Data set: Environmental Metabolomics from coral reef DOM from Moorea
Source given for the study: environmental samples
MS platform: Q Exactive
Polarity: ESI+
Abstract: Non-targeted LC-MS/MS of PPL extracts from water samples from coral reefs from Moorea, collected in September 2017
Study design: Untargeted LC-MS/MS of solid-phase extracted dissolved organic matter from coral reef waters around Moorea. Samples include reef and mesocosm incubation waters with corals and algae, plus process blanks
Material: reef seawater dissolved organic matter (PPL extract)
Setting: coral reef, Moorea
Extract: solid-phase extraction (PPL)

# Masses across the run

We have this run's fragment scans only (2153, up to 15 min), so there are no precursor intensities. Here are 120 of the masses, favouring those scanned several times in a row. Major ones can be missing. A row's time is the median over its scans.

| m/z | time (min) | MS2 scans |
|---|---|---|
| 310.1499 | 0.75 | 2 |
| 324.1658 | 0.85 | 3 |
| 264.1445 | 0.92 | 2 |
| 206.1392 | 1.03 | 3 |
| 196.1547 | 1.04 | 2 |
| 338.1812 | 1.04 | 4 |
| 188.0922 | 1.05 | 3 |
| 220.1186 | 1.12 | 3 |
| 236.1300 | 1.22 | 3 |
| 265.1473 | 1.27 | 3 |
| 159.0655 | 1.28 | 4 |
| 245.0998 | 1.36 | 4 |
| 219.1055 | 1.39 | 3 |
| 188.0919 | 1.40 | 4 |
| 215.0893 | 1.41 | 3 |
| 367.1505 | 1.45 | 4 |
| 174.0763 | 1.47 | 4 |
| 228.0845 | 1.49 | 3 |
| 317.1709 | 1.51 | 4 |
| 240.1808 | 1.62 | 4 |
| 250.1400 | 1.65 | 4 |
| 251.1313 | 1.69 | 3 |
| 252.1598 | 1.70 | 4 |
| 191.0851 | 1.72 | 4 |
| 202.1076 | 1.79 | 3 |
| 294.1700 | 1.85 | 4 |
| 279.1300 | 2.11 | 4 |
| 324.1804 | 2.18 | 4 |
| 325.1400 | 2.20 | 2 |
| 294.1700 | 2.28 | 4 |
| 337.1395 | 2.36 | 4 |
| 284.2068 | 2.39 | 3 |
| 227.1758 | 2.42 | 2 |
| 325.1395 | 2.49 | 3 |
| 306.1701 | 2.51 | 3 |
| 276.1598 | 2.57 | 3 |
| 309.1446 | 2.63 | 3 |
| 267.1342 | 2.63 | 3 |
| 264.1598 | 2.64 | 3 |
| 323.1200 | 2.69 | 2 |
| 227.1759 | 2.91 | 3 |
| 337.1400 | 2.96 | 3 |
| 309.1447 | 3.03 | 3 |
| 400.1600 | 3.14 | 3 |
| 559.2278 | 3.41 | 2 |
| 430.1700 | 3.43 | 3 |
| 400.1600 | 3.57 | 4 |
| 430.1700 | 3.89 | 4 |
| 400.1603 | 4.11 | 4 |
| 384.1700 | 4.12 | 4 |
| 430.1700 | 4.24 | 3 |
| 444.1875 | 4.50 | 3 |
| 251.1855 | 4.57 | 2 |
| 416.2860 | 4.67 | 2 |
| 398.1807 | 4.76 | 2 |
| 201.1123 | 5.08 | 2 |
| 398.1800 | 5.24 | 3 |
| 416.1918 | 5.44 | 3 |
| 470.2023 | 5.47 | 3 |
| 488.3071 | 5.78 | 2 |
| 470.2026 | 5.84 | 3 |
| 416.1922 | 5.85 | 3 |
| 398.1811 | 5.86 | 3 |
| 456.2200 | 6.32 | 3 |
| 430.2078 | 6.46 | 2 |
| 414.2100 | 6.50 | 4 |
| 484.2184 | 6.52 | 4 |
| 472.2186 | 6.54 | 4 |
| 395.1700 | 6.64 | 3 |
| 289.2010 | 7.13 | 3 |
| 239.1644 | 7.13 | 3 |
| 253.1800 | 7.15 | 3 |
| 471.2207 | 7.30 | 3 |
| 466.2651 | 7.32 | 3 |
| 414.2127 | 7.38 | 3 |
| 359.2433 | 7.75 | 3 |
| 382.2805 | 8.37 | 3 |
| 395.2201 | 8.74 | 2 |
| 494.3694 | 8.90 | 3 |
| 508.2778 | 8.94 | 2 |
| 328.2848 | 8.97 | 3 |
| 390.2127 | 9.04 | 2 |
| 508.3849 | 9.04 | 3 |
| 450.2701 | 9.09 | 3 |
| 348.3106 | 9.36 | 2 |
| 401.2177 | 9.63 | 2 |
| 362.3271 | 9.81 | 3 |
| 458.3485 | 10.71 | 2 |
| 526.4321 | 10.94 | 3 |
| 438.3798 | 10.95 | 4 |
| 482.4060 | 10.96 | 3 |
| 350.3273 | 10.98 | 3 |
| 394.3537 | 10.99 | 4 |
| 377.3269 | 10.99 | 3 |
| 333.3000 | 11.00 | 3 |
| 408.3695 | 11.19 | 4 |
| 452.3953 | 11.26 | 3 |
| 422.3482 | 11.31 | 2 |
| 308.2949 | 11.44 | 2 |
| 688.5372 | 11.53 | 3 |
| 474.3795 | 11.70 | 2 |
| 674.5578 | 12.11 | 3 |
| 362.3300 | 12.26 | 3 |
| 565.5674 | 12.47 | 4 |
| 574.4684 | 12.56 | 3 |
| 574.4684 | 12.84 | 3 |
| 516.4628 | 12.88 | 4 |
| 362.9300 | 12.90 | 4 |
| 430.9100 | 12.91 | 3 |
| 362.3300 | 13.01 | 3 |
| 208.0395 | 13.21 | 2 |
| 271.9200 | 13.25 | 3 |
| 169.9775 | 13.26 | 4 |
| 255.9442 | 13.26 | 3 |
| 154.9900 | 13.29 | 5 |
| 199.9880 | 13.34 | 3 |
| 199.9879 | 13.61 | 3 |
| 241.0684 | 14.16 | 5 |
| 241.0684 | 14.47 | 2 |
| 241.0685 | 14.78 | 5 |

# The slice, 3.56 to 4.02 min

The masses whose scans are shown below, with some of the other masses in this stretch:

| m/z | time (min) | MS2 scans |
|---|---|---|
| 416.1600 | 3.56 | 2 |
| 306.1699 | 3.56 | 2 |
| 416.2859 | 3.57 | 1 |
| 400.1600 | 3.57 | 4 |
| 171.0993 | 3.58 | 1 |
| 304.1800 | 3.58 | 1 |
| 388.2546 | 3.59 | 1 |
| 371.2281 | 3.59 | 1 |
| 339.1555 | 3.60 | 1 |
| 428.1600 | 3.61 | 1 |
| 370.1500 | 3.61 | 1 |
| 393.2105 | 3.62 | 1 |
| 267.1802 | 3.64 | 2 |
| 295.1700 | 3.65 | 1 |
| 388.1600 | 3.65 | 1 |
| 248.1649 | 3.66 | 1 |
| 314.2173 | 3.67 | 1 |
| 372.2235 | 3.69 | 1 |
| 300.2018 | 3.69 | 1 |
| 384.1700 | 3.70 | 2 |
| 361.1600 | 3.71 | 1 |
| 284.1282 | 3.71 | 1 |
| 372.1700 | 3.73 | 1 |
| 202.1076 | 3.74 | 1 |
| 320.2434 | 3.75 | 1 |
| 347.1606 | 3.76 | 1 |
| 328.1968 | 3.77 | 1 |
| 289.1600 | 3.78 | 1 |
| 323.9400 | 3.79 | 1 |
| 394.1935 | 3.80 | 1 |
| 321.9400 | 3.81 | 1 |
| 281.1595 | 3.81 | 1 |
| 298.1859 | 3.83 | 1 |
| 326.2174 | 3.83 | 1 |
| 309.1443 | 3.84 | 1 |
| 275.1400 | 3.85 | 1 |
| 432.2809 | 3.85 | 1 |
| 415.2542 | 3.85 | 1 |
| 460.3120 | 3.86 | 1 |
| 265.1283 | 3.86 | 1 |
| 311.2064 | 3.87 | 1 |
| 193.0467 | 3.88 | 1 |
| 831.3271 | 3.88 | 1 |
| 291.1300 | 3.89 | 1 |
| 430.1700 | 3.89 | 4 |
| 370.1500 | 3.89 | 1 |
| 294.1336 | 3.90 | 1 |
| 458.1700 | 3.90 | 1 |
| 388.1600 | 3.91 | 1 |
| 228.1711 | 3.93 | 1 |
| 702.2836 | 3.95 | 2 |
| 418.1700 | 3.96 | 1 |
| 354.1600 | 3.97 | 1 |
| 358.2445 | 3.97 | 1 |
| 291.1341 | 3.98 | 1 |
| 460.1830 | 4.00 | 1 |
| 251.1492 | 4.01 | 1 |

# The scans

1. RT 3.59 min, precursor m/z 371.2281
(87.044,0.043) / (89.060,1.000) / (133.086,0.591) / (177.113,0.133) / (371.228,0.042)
[M+H]+ of C16H34O9: Octaethylene glycol, OCCOCCOCCOCCOCCOCCOCCOCCO. (p = 0.91). Likely class: Organooxygen compounds.
Peak assignments:
- 371.228: C16H35O9+ (precursor)
- 177.113: C8H17O4+ (piece *CCOCCOCCOCCO)
- 133.086: C6H13O3+ (piece *CCOCCOCCO)
- 89.060: C4H9O2+ (piece *CCOCCO)
- 87.044: C4H7O2+
Chance of each structure for C16H34O9 [M+H]+:
- Octaethylene glycol, OCCOCCOCCOCCOCCOCCOCCOCCO (91%)
- not listed (9%)

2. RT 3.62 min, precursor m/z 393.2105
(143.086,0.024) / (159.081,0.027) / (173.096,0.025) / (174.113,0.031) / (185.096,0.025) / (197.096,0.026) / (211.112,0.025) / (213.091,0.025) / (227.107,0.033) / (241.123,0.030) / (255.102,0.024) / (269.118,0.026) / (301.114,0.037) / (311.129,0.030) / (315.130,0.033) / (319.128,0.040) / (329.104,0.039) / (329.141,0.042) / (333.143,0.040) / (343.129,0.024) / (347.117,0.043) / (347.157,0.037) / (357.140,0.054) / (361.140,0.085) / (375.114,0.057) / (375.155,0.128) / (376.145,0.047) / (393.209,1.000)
Comes out with scan 1, and the two masses fit one molecule, C16H34O9, as [M+H]+ there and [M+Na]+ here. So this ion is probably C16H34NaO9+.

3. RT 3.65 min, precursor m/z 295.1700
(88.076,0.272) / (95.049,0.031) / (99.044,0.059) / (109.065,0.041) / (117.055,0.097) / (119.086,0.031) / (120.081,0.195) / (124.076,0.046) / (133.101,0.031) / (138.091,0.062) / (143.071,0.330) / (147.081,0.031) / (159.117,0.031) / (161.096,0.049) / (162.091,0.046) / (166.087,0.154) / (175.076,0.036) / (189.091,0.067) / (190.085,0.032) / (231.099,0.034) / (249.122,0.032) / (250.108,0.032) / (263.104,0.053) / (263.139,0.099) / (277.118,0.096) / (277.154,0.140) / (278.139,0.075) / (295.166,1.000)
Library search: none. No confident formula. Small ions: 159.117 C12H15+, 133.101 C10H13+, 120.081 C8H10N+, 119.086 C9H11+, 117.055 C5H9O3+, 109.065 C7H9O+, 99.044 C5H7O2+, 95.049 C6H7O+, 88.076 C4H10NO+. Possible markers: 120.081 (phenylalanine immonium).

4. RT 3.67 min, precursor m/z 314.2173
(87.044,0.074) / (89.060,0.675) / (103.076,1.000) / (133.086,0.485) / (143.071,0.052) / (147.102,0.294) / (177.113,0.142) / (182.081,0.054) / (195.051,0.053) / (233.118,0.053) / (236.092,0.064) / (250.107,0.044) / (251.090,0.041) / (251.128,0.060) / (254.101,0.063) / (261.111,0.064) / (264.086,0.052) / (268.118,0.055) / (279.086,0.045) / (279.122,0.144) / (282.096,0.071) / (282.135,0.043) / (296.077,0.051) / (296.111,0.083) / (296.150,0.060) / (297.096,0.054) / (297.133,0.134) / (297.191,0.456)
Ion C13H32NO7+, likely [M+NH4]+ of C13H28O7; structure open. (p = 0.98).
Peak assignments:
- 297.191: C13H29O7+ (loss of NH3)
- 147.102: C7H15O3+
- 143.071: C7H11O3+
- 133.086: C6H13O3+
- 103.076: C5H11O2+
- 89.060: C4H9O2+
- 87.044: C4H7O2+
Chance of each structure for C13H28O7 [M+NH4]+:
- hexaethylene glycol monomethyl ether, COCCOCCOCCOCCOCCOCCO (46%)
- not listed (54%)

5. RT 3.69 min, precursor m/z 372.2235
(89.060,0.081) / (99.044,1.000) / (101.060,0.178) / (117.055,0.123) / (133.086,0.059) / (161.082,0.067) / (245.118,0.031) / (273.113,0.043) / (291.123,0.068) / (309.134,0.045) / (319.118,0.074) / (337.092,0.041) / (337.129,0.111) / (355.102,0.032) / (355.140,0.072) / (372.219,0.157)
Ion C15H34NO9+, likely [M+NH4]+ of C15H30O9; structure open. (p = 0.97). Likely class: Carboxylic acids and derivatives.
Peak assignments:
- 372.219: C15H34NO9+ (precursor)
- 161.082: C7H13O4+
- 133.086: C6H13O3+
- 117.055: C5H9O3+
- 101.060: C5H9O2+
- 99.044: C5H7O2+
- 89.060: C4H9O2+

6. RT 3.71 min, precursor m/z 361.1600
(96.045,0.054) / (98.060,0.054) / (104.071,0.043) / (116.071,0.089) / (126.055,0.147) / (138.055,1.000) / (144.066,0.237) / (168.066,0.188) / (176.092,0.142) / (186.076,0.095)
Ion formula probably C15H25N2O8+. (p = 0.62).
Peak assignments:
- 186.076: C8H12NO4+ (loss of C7H13NO4)
- 176.092: C7H14NO4+ (loss of C8H11NO4)
- 168.066: C8H10NO3+ (loss of C7H15NO5)
- 144.066: C6H10NO3+
- 138.055: C7H8NO2+
- 126.055: C6H8NO2+
- 116.071: C5H10NO2+
- 104.071: C4H10NO2+
- 98.060: C5H8NO+
- 96.045: C5H6NO+
Chance of each structure:
- COC(=O)C(C)NC(=O)C(C)OC1C(O)C2COC(O2)C1NC(C)=O as [M+H]+ (in silico) (9%)
- COC(=O)C(C)NC(=O)C(C)OC1C(O)C(CO)OC(O)C1NC(C)=O as [M+H-H2O]+ (in silico) (4%)
- not listed (87%)

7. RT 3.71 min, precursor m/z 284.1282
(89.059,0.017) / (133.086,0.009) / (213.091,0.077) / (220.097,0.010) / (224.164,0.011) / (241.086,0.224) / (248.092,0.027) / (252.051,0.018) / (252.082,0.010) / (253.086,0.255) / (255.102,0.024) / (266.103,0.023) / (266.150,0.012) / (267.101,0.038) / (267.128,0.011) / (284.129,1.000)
Ion formula probably C17H18NO3+. (p = 0.80).
Peak assignments:
- 284.129: C17H18NO3+ (precursor)
- 267.101: C17H15O3+ (loss of NH3)
- 255.102: C16H15O3+ (loss of CH3N)
- 253.086: C16H13O3+ (loss of CH5N)
- 241.086: C15H13O3+ (loss of C2H5N)
- 220.097: C12H14NO3+ (loss of C5H4)
- 213.091: C14H13O2+ (loss of C3H5NO)

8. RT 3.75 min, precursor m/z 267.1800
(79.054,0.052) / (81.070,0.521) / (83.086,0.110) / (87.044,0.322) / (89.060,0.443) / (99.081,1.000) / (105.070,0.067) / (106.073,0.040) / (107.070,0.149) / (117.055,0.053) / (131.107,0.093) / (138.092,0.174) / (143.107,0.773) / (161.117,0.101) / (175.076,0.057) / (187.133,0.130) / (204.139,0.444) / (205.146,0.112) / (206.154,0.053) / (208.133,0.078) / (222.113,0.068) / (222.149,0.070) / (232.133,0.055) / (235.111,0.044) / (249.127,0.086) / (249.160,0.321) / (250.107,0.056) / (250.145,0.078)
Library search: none. Ranked ion formulas (unconfirmed): C12H27O6+ 0.18. Small ions: 161.117 C8H17O3+, 138.092 C8H12NO+, 131.107 C7H15O2+, 107.070 C4H11O3+, 89.060 C4H9O2+. Possible markers: 89.060 (polyethylene glycol unit).

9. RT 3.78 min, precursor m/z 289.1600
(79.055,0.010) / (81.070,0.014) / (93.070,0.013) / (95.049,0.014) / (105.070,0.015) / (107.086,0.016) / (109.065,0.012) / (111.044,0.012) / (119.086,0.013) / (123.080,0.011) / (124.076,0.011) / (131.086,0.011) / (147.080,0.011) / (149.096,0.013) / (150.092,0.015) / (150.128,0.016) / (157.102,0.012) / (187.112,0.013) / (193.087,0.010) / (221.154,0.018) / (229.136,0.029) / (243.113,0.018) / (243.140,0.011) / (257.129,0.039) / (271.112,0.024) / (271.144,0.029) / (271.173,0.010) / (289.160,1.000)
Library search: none. No confident formula. Small ions: 157.102 C12H13+, 131.086 C10H11+, 124.076 C7H10NO+, 119.086 C9H11+, 111.044 C6H7O2+, 109.065 C7H9O+, 107.086 C8H11+, 105.070 C8H9+, 95.049 C6H7O+, 93.070 C7H9+, 81.070 C6H9+, 79.055 C6H7+.

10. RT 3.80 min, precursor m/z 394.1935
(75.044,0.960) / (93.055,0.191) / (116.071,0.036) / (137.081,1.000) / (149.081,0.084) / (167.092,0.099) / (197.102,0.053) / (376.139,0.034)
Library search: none. No confident formula. Small ions: 149.081 C6H13O4+, 137.081 C5H13O4+, 93.055 C3H9O3+, 75.044 C3H7O2+.

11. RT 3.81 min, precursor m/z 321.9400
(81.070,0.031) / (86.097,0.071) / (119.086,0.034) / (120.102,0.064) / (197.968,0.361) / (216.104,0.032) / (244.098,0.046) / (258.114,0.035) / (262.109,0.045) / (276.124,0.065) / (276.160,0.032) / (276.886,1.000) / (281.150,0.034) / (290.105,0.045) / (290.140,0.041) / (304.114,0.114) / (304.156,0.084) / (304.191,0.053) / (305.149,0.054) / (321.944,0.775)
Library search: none. No confident formula. Small ions: 120.102 C5H14NO2+, 86.097 C5H12N+.

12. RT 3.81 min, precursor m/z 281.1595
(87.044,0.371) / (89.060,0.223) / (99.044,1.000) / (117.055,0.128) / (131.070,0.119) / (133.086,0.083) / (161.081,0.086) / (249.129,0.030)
Ion C12H25O7+, likely [M+H]+ of C12H24O7; structure open. (p = 0.97).
Peak assignments:
- 161.081: C7H13O4+ (loss of C5H12O3)
- 133.086: C6H13O3+ (loss of C6H12O4)
- 131.070: C6H11O3+ (loss of C6H14O4)
- 117.055: C5H9O3+ (loss of C7H16O4)
- 99.044: C5H7O2+
- 89.060: C4H9O2+ (loss of C8H16O5)
- 87.044: C4H7O2+ (loss of C8H18O5)

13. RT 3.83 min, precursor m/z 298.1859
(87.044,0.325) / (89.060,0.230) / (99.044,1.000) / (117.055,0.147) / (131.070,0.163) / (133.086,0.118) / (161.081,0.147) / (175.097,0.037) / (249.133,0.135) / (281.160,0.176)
Appears at about the same time as scan 12, and the two masses fit one molecule, C12H24O7, as [M+H]+ there and [M+NH4]+ here. The ion is then C12H28NO7+.
Peak assignments:
- 281.160: C12H25O7+ (loss of NH3)
- 249.133: C11H21O6+
- 161.081: C7H13O4+
- 133.086: C6H13O3+ (loss of C6H15NO4)
- 131.070: C6H11O3+
- 117.055: C5H9O3+
- 99.044: C5H7O2+
- 89.060: C4H9O2+
- 87.044: C4H7O2+

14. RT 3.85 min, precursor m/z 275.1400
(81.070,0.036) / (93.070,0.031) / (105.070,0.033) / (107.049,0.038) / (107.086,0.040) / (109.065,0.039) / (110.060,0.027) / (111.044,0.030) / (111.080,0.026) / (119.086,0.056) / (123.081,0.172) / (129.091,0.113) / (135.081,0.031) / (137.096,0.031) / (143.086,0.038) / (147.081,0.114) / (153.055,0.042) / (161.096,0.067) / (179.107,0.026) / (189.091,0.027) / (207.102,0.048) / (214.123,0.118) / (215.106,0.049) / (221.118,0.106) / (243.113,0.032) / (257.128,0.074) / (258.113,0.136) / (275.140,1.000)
Ion formula C15H19N2O3+; adduct and structure open. A better scan would help confirm this. (p = 0.94).
Peak assignments:
- 275.140: C15H19N2O3+ (precursor)
- 258.113: C15H16NO3+ (loss of NH3)
- 257.128: C15H17N2O2+ (loss of H2O)
- 243.113: C14H15N2O2+ (loss of CH4O)
- 221.118: C13H17O3+ (loss of C2H2N2)
- 214.123: C14H16NO+ (loss of CH3NO2)
- 207.102: C12H15O3+ (loss of C3H4N2)
- 189.091: C12H13O2+ (loss of C3H6N2O)
- 179.107: C11H15O2+ (loss of C4H4N2O)
- 161.096: C11H13O+ (loss of C4H6N2O2)
- 153.055: C8H9O3+ (loss of C7H10N2)
- 147.081: C10H11O+ (loss of C5H8N2O2)
- 143.086: C11H11+ (loss of C4H8N2O3)
- 137.096: C9H13O+ (loss of C6H6N2O2)
- 135.081: C9H11O+ (loss of C6H8N2O2)
- 129.091: C7H13O2+ (loss of C8H6N2O)
- 123.081: C8H11O+ (loss of C7H8N2O2)
- 119.086: C9H11+ (loss of C6H8N2O3)
- 111.080: C7H11O+ (loss of C8H8N2O2)
- 111.044: C6H7O2+ (loss of C9H12N2O)
- 110.060: C6H8NO+ (loss of C9H11NO2)
- 109.065: C7H9O+ (loss of C8H10N2O2)
- 107.086: C8H11+ (loss of C7H8N2O3)
- 107.049: C7H7O+ (loss of C8H12N2O2)
- 105.070: C8H9+ (loss of C7H10N2O3)
- 93.070: C7H9+ (loss of C8H10N2O3)
- 81.070: C6H9+ (loss of C9H10N2O3)

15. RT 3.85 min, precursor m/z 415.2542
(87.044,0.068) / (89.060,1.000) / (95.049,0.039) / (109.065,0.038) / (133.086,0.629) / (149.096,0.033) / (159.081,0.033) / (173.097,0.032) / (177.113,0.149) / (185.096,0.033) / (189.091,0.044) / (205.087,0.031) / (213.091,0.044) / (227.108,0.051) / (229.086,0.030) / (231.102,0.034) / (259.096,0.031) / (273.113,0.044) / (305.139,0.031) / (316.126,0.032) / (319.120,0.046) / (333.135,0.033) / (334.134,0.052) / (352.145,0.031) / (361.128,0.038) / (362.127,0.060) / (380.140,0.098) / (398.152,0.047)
Likely Nonaethylene glycol, OCCOCCOCCOCCOCCOCCOCCOCCOCCO (C18H38O10, [M+H]+). (p = 0.85). Likely class: Organooxygen compounds.
Peak assignments:
- 227.108: C15H15O2+
- 213.091: C14H13O2+
- 189.091: C12H13O2+
- 177.113: C8H17O4+ (piece *CCOCCOCCOCCO)
- 133.086: C6H13O3+ (piece *CCOCCOCCO)
- 89.060: C4H9O2+ (piece *CCOCCO)
- 87.044: C4H7O2+
Chance of each structure for C18H38O10 [M+H]+:
- Nonaethylene glycol, OCCOCCOCCOCCOCCOCCOCCOCCOCCO (85%)
- not listed (15%)

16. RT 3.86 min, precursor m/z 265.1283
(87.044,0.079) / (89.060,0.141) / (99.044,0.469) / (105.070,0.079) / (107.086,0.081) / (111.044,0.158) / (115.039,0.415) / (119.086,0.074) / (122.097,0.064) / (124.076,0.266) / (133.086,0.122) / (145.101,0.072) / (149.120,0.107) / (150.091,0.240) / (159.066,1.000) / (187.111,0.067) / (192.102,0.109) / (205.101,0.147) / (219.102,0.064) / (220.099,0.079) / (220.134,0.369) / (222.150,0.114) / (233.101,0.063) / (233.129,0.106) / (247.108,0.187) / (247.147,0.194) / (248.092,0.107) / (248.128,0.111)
Ion C11H21O7+, likely [M+H]+ of C11H20O7; structure open. (p = 0.98).
Peak assignments:
- 159.066: C7H11O4+ (loss of C4H10O3)
- 133.086: C6H13O3+ (loss of C5H8O4)
- 119.086: C9H11+
- 115.039: C5H7O3+ (loss of C6H14O4)
- 111.044: C6H7O2+
- 107.086: C8H11+
- 105.070: C8H9+
- 99.044: C5H7O2+ (loss of C6H14O5)
- 89.060: C4H9O2+ (loss of C7H12O5)
- 87.044: C4H7O2+ (loss of C7H14O5)

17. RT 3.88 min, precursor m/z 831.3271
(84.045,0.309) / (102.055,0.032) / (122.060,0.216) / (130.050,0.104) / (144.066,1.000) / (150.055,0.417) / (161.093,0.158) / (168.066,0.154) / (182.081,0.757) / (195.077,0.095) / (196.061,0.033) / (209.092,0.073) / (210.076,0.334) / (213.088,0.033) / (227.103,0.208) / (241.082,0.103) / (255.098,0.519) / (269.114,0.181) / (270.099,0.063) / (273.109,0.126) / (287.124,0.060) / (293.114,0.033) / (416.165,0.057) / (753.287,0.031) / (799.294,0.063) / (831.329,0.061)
Ion formula probably C34H51N6O18+. (p = 0.52).
Peak assignments:
- 831.329: C34H51N6O18+ (precursor)
- 416.165: C29H22NO2+
- 287.124: C12H19N2O6+
- 255.098: C11H15N2O5+
- 241.082: C10H13N2O5+
- 227.103: C10H15N2O4+
- 210.076: C10H12NO4+
- 209.092: C10H13N2O3+
- 195.077: C9H11N2O3+
- 182.081: C9H12NO3+
- 168.066: C8H10NO3+
- 161.093: C6H13N2O3+
- 150.055: C8H8NO2+
- 144.066: C6H10NO3+
- 130.050: C5H8NO3+
- 122.060: C7H8NO+
- 84.045: C4H6NO+

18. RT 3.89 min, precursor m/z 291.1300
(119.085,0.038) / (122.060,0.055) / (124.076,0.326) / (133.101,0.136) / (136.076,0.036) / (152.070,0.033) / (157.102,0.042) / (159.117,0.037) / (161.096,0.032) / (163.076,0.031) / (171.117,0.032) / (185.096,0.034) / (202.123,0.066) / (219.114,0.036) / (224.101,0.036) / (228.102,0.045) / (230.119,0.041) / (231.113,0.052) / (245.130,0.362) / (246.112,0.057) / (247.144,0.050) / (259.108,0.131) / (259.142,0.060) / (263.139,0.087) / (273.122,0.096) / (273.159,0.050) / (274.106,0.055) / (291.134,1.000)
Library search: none. No confident formula. Small ions: 133.101 C10H13+, 124.076 C7H10NO+, 122.060 C7H8NO+, 119.085 C9H11+.

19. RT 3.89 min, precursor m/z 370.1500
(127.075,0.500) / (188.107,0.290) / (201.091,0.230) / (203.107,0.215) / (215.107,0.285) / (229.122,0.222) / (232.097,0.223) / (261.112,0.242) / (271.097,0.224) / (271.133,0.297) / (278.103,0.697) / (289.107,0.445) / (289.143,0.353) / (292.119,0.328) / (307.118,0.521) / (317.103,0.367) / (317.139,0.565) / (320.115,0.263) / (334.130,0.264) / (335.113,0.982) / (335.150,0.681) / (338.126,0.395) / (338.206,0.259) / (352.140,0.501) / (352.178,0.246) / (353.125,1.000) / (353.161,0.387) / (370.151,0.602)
Ion formula C17H24NO8+; adduct and structure open. (p = 0.99).
Peak assignments:
- 370.151: C17H24NO8+ (precursor)
- 353.125: C17H21O8+ (loss of NH3)
- 352.140: C17H22NO7+ (loss of H2O)
- 335.113: C17H19O7+ (loss of H2O + NH3)
- 334.130: C17H20NO6+ (loss of 2 H2O)
- 317.103: C17H17O6+ (loss of 2 H2O + NH3)
- 307.118: C16H19O6+ (loss of CH5NO2)
- 292.119: C15H18NO5+ (loss of C2H6O3)
- 289.107: C16H17O5+
- 278.103: C14H16NO5+ (loss of C3H8O3)
- 271.097: C16H15O4+
- 261.112: C15H17O4+ (loss of C2H7NO4)
- 232.097: C13H14NO3+ (loss of C4H10O5)
- 229.122: C15H17O2+ (loss of C2H7NO6)
- 215.107: C14H15O2+ (loss of C3H9NO6)
- 203.107: C13H15O2+ (loss of C4H9NO6)
- 201.091: C13H13O2+ (loss of C4H11NO6)
- 188.107: C12H14NO+ (loss of C5H10O7)
- 127.075: C7H11O2+

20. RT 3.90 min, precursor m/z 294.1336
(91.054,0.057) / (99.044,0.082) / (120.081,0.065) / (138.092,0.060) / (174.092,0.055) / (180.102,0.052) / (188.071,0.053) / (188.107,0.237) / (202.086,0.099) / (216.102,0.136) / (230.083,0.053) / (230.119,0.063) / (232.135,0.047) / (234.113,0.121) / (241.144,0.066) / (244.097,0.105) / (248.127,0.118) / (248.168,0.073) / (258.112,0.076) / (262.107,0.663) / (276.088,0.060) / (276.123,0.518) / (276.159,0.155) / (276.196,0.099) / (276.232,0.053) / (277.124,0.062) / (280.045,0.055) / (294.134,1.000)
Ion formula C15H20NO5+; adduct and structure open. (p = 1.00).
Peak assignments:
- 294.134: C15H20NO5+ (precursor)
- 276.123: C15H18NO4+ (loss of H2O)
- 262.107: C14H16NO4+ (loss of CH4O)
- 244.097: C14H14NO3+
- 234.113: C13H16NO3+ (loss of C2H4O2)
- 232.135: C14H18NO2+ (loss of CH2O3)
- 216.102: C13H14NO2+ (loss of C2H6O3)
- 202.086: C12H12NO2+ (loss of C3H8O3)
- 188.107: C12H14NO+ (loss of C3H6O4)
- 188.071: C11H10NO2+ (loss of C4H10O3)
- 180.102: C10H14NO2+ (loss of C5H6O3)
- 174.092: C11H12NO+ (loss of C4H8O4)
- 138.092: C8H12NO+ (loss of C7H8O4)
- 120.081: C8H10N+ (loss of C7H10O5)
- 99.044: C5H7O2+ (loss of C10H13NO3)
- 91.054: C7H7+

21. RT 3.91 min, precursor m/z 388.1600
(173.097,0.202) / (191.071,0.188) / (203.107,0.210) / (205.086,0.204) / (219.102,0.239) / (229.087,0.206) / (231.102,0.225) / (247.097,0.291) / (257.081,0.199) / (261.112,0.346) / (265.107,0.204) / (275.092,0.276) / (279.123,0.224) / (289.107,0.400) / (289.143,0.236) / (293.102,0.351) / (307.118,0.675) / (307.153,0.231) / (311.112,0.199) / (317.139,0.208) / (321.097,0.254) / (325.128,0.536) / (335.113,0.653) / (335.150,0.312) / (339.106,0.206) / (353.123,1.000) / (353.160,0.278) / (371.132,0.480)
Ion C17H26NO9+, likely [M+NH4]+ of C17H22O9; structure open. (p = 0.97). Likely class: Prenol lipids.
Peak assignments:
- 353.123: C17H21O8+ (loss of H2O + NH3)
- 335.113: C17H19O7+ (loss of 2 H2O + NH3)
- 325.128: C16H21O7+ (loss of CH5NO2)
- 321.097: C16H17O7+
- 311.112: C15H19O7+ (loss of C2H7NO2)
- 307.118: C16H19O6+
- 293.102: C15H17O6+
- 289.107: C16H17O5+
- 279.123: C15H19O5+ (loss of C2H7NO4)
- 275.092: C15H15O5+
- 265.107: C14H17O5+ (loss of C3H9NO4)
- 261.112: C15H17O4+
- 257.081: C15H13O4+
- 247.097: C14H15O4+
- 231.102: C14H15O3+
- 219.102: C13H15O3+ (loss of C4H11NO6)
- 205.086: C12H13O3+ (loss of C5H13NO6)
- 203.107: C13H15O2+ (loss of C4H11NO7)
- 191.071: C11H11O3+ (loss of C6H15NO6)
- 173.097: C12H13O+

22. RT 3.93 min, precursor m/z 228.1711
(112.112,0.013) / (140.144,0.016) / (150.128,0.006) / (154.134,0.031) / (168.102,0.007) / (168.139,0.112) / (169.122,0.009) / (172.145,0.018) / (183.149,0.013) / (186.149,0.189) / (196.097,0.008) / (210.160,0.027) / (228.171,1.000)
Ion C11H22N3O2+, likely [M+H]+ of C11H21N3O2; structure open. (p = 0.85).
Peak assignments:
- 228.171: C11H22N3O2+ (precursor)
- 210.160: C11H20N3O+ (loss of H2O)
- 186.149: C10H20NO2+ (loss of CH2N2)
- 183.149: C10H19N2O+ (loss of CH3NO)
- 172.145: C8H18N3O+ (loss of C3H4O)
- 169.122: C10H17O2+ (loss of CH5N3)
- 168.139: C10H18NO+ (loss of CH4N2O)
- 154.134: C8H16N3+ (loss of C3H6O2)
- 140.144: C9H18N+ (loss of C2H4N2O2)
- 112.112: C7H14N+ (loss of C4H8N2O2)

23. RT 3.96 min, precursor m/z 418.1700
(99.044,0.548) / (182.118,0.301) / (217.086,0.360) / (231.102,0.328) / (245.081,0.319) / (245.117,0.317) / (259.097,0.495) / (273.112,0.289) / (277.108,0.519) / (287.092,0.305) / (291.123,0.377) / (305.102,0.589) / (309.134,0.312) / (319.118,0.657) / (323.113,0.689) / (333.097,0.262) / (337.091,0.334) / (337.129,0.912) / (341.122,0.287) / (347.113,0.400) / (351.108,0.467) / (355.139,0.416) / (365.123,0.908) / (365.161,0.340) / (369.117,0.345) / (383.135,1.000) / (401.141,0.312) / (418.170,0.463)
Ion formula C18H28NO10+; adduct and structure open. (p = 0.99).
Peak assignments:
- 418.170: C18H28NO10+ (precursor)
- 383.135: C18H23O9+ (loss of H2O + NH3)
- 365.123: C18H21O8+ (loss of 2 H2O + NH3)
- 355.139: C17H23O8+ (loss of CH5NO2)
- 351.108: C17H19O8+
- 347.113: C18H19O7+
- 341.122: C16H21O8+ (loss of C2H7NO2)
- 337.129: C17H21O7+
- 337.091: C16H17O8+
- 333.097: C17H17O7+
- 323.113: C16H19O7+
- 319.118: C17H19O6+
- 309.134: C16H21O6+ (loss of C2H7NO4)
- 305.102: C16H17O6+
- 291.123: C16H19O5+
- 287.092: C16H15O5+
- 277.108: C15H17O5+
- 273.112: C16H17O4+
- 259.097: C15H15O4+
- 245.117: C15H17O3+
- 217.086: C13H13O3+
- 182.118: C10H16NO2+
- 99.044: C5H7O2+

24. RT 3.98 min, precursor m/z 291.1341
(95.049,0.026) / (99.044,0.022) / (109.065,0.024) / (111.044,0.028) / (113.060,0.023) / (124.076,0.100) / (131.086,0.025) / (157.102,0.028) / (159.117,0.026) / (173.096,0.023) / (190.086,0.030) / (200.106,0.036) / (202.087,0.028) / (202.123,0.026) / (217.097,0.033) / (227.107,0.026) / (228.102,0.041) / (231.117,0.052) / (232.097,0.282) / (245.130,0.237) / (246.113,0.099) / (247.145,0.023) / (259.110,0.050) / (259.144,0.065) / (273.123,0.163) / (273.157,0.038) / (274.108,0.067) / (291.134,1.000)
Ion formula C15H19N2O4+; adduct and structure open. (p = 0.99).
Peak assignments:
- 291.134: C15H19N2O4+ (precursor)
- 274.108: C15H16NO4+ (loss of NH3)
- 273.123: C15H17N2O3+ (loss of H2O)
- 247.145: C14H19N2O2+ (loss of CO2)
- 246.113: C14H16NO3+ (loss of CH3NO)
- 232.097: C13H14NO3+ (loss of C2H5NO)
- 228.102: C14H14NO2+ (loss of CH5NO2)
- 217.097: C12H13N2O2+ (loss of C3H6O2)
- 202.123: C13H16NO+ (loss of C2H3NO3)
- 202.087: C12H12NO2+ (loss of C3H7NO2)
- 190.086: C11H12NO2+ (loss of C4H7NO2)
- 173.096: C12H13O+ (loss of C3H6N2O3)
- 159.117: C12H15+ (loss of C3H4N2O4)
- 157.102: C12H13+ (loss of C3H6N2O4)
- 131.086: C10H11+ (loss of C5H8N2O4)
- 124.076: C7H10NO+ (loss of C8H9NO3)
- 113.060: C6H9O2+ (loss of C9H10N2O2)
- 111.044: C6H7O2+ (loss of C9H12N2O2)
- 109.065: C7H9O+ (loss of C8H10N2O3)
- 99.044: C5H7O2+ (loss of C10H12N2O2)
- 95.049: C6H7O+ (loss of C9H12N2O3)

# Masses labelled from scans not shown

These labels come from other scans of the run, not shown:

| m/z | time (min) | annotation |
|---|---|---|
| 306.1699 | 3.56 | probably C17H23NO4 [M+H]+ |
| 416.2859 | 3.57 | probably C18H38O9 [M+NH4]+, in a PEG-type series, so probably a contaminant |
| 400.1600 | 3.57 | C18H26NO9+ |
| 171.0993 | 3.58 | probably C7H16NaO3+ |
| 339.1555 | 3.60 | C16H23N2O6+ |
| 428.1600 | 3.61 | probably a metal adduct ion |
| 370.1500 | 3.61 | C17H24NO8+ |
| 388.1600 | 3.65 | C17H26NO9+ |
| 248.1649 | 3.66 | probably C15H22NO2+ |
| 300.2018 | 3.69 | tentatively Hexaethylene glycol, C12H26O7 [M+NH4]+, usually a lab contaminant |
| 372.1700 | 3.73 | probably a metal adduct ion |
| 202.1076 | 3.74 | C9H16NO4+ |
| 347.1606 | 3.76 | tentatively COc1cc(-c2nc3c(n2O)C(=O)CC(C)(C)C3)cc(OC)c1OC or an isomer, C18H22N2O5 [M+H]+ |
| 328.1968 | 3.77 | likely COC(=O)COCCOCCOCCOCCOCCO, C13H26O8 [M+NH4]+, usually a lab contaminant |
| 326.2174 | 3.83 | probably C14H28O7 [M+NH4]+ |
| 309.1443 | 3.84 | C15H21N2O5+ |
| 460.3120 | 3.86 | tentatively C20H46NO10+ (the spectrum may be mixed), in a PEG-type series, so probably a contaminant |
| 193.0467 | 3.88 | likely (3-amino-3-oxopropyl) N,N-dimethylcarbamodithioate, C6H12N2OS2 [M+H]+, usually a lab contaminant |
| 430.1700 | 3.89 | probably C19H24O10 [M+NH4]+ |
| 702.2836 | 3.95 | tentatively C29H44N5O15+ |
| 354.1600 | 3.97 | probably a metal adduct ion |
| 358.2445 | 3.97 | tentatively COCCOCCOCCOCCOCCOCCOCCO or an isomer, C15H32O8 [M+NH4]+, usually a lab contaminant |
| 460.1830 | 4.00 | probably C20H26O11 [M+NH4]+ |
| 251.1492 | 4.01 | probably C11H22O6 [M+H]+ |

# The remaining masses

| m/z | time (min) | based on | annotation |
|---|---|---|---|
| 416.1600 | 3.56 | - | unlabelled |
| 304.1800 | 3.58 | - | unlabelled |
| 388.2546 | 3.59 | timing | probably [M+NH4]+ of the molecule that gives 371.2281 (Octaethylene glycol), usually a lab contaminant |
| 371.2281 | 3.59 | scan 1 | Octaethylene glycol, C16H34O9 [M+H]+, usually a lab contaminant |
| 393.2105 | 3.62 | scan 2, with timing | probably [M+Na]+ of the molecule that gives 371.2281 (Octaethylene glycol), usually a lab contaminant |
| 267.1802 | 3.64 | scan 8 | unlabelled |
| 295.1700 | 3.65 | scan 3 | unlabelled |
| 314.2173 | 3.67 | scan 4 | probably C13H28O7 [M+NH4]+, in a PEG-type series, so probably a contaminant |
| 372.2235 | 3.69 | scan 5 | probably C15H30O9 [M+NH4]+, in a PEG-type series, so probably a contaminant |
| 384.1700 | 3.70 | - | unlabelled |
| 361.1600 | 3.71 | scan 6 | tentatively C15H25N2O8+ |
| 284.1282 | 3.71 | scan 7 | tentatively C17H18NO3+ |
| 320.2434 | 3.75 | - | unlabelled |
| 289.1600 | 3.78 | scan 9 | unlabelled |
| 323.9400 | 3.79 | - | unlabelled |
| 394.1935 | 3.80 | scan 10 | unlabelled |
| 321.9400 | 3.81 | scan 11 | unlabelled |
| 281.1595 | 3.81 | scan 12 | probably C12H24O7 [M+H]+ |
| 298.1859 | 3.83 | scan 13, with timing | probably [M+NH4]+ of the molecule that gives 281.1595 (C12H24O7) |
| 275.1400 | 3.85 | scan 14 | probably C15H19N2O3+ |
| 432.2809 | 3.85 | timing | probably [M+NH4]+ of the molecule that gives 415.2542 (likely Nonaethylene glycol), usually a lab contaminant |
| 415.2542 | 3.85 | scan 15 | likely Nonaethylene glycol, C18H38O10 [M+H]+, usually a lab contaminant |
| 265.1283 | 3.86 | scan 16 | probably C11H20O7 [M+H]+ |
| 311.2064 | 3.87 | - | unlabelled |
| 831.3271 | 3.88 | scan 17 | tentatively C34H51N6O18+ |
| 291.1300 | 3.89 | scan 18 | unlabelled |
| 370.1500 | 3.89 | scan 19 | C17H24NO8+ |
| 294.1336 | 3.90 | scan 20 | C15H20NO5+ |
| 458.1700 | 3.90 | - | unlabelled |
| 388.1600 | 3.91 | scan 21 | probably C17H22O9 [M+NH4]+ |
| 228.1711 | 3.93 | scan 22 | probably C11H21N3O2 [M+H]+ |
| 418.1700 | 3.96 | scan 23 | C18H28NO10+ |
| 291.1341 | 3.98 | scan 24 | C15H19N2O4+ |

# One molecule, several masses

- At 3.59 min, 3 masses probably come from one molecule, Octaethylene glycol (C16H34O9), usually a lab contaminant: 371.2281 [M+H]+, 393.2105 [M+Na]+ and 388.2546 [M+NH4]+.
- At 3.81 min, 2 masses probably come from one molecule, C12H24O7: 281.1595 [M+H]+ and 298.1859 [M+NH4]+.
- At 3.85 min, 2 masses probably come from one molecule, likely Nonaethylene glycol (C18H38O10), usually a lab contaminant: 415.2542 [M+H]+ and 432.2809 [M+NH4]+.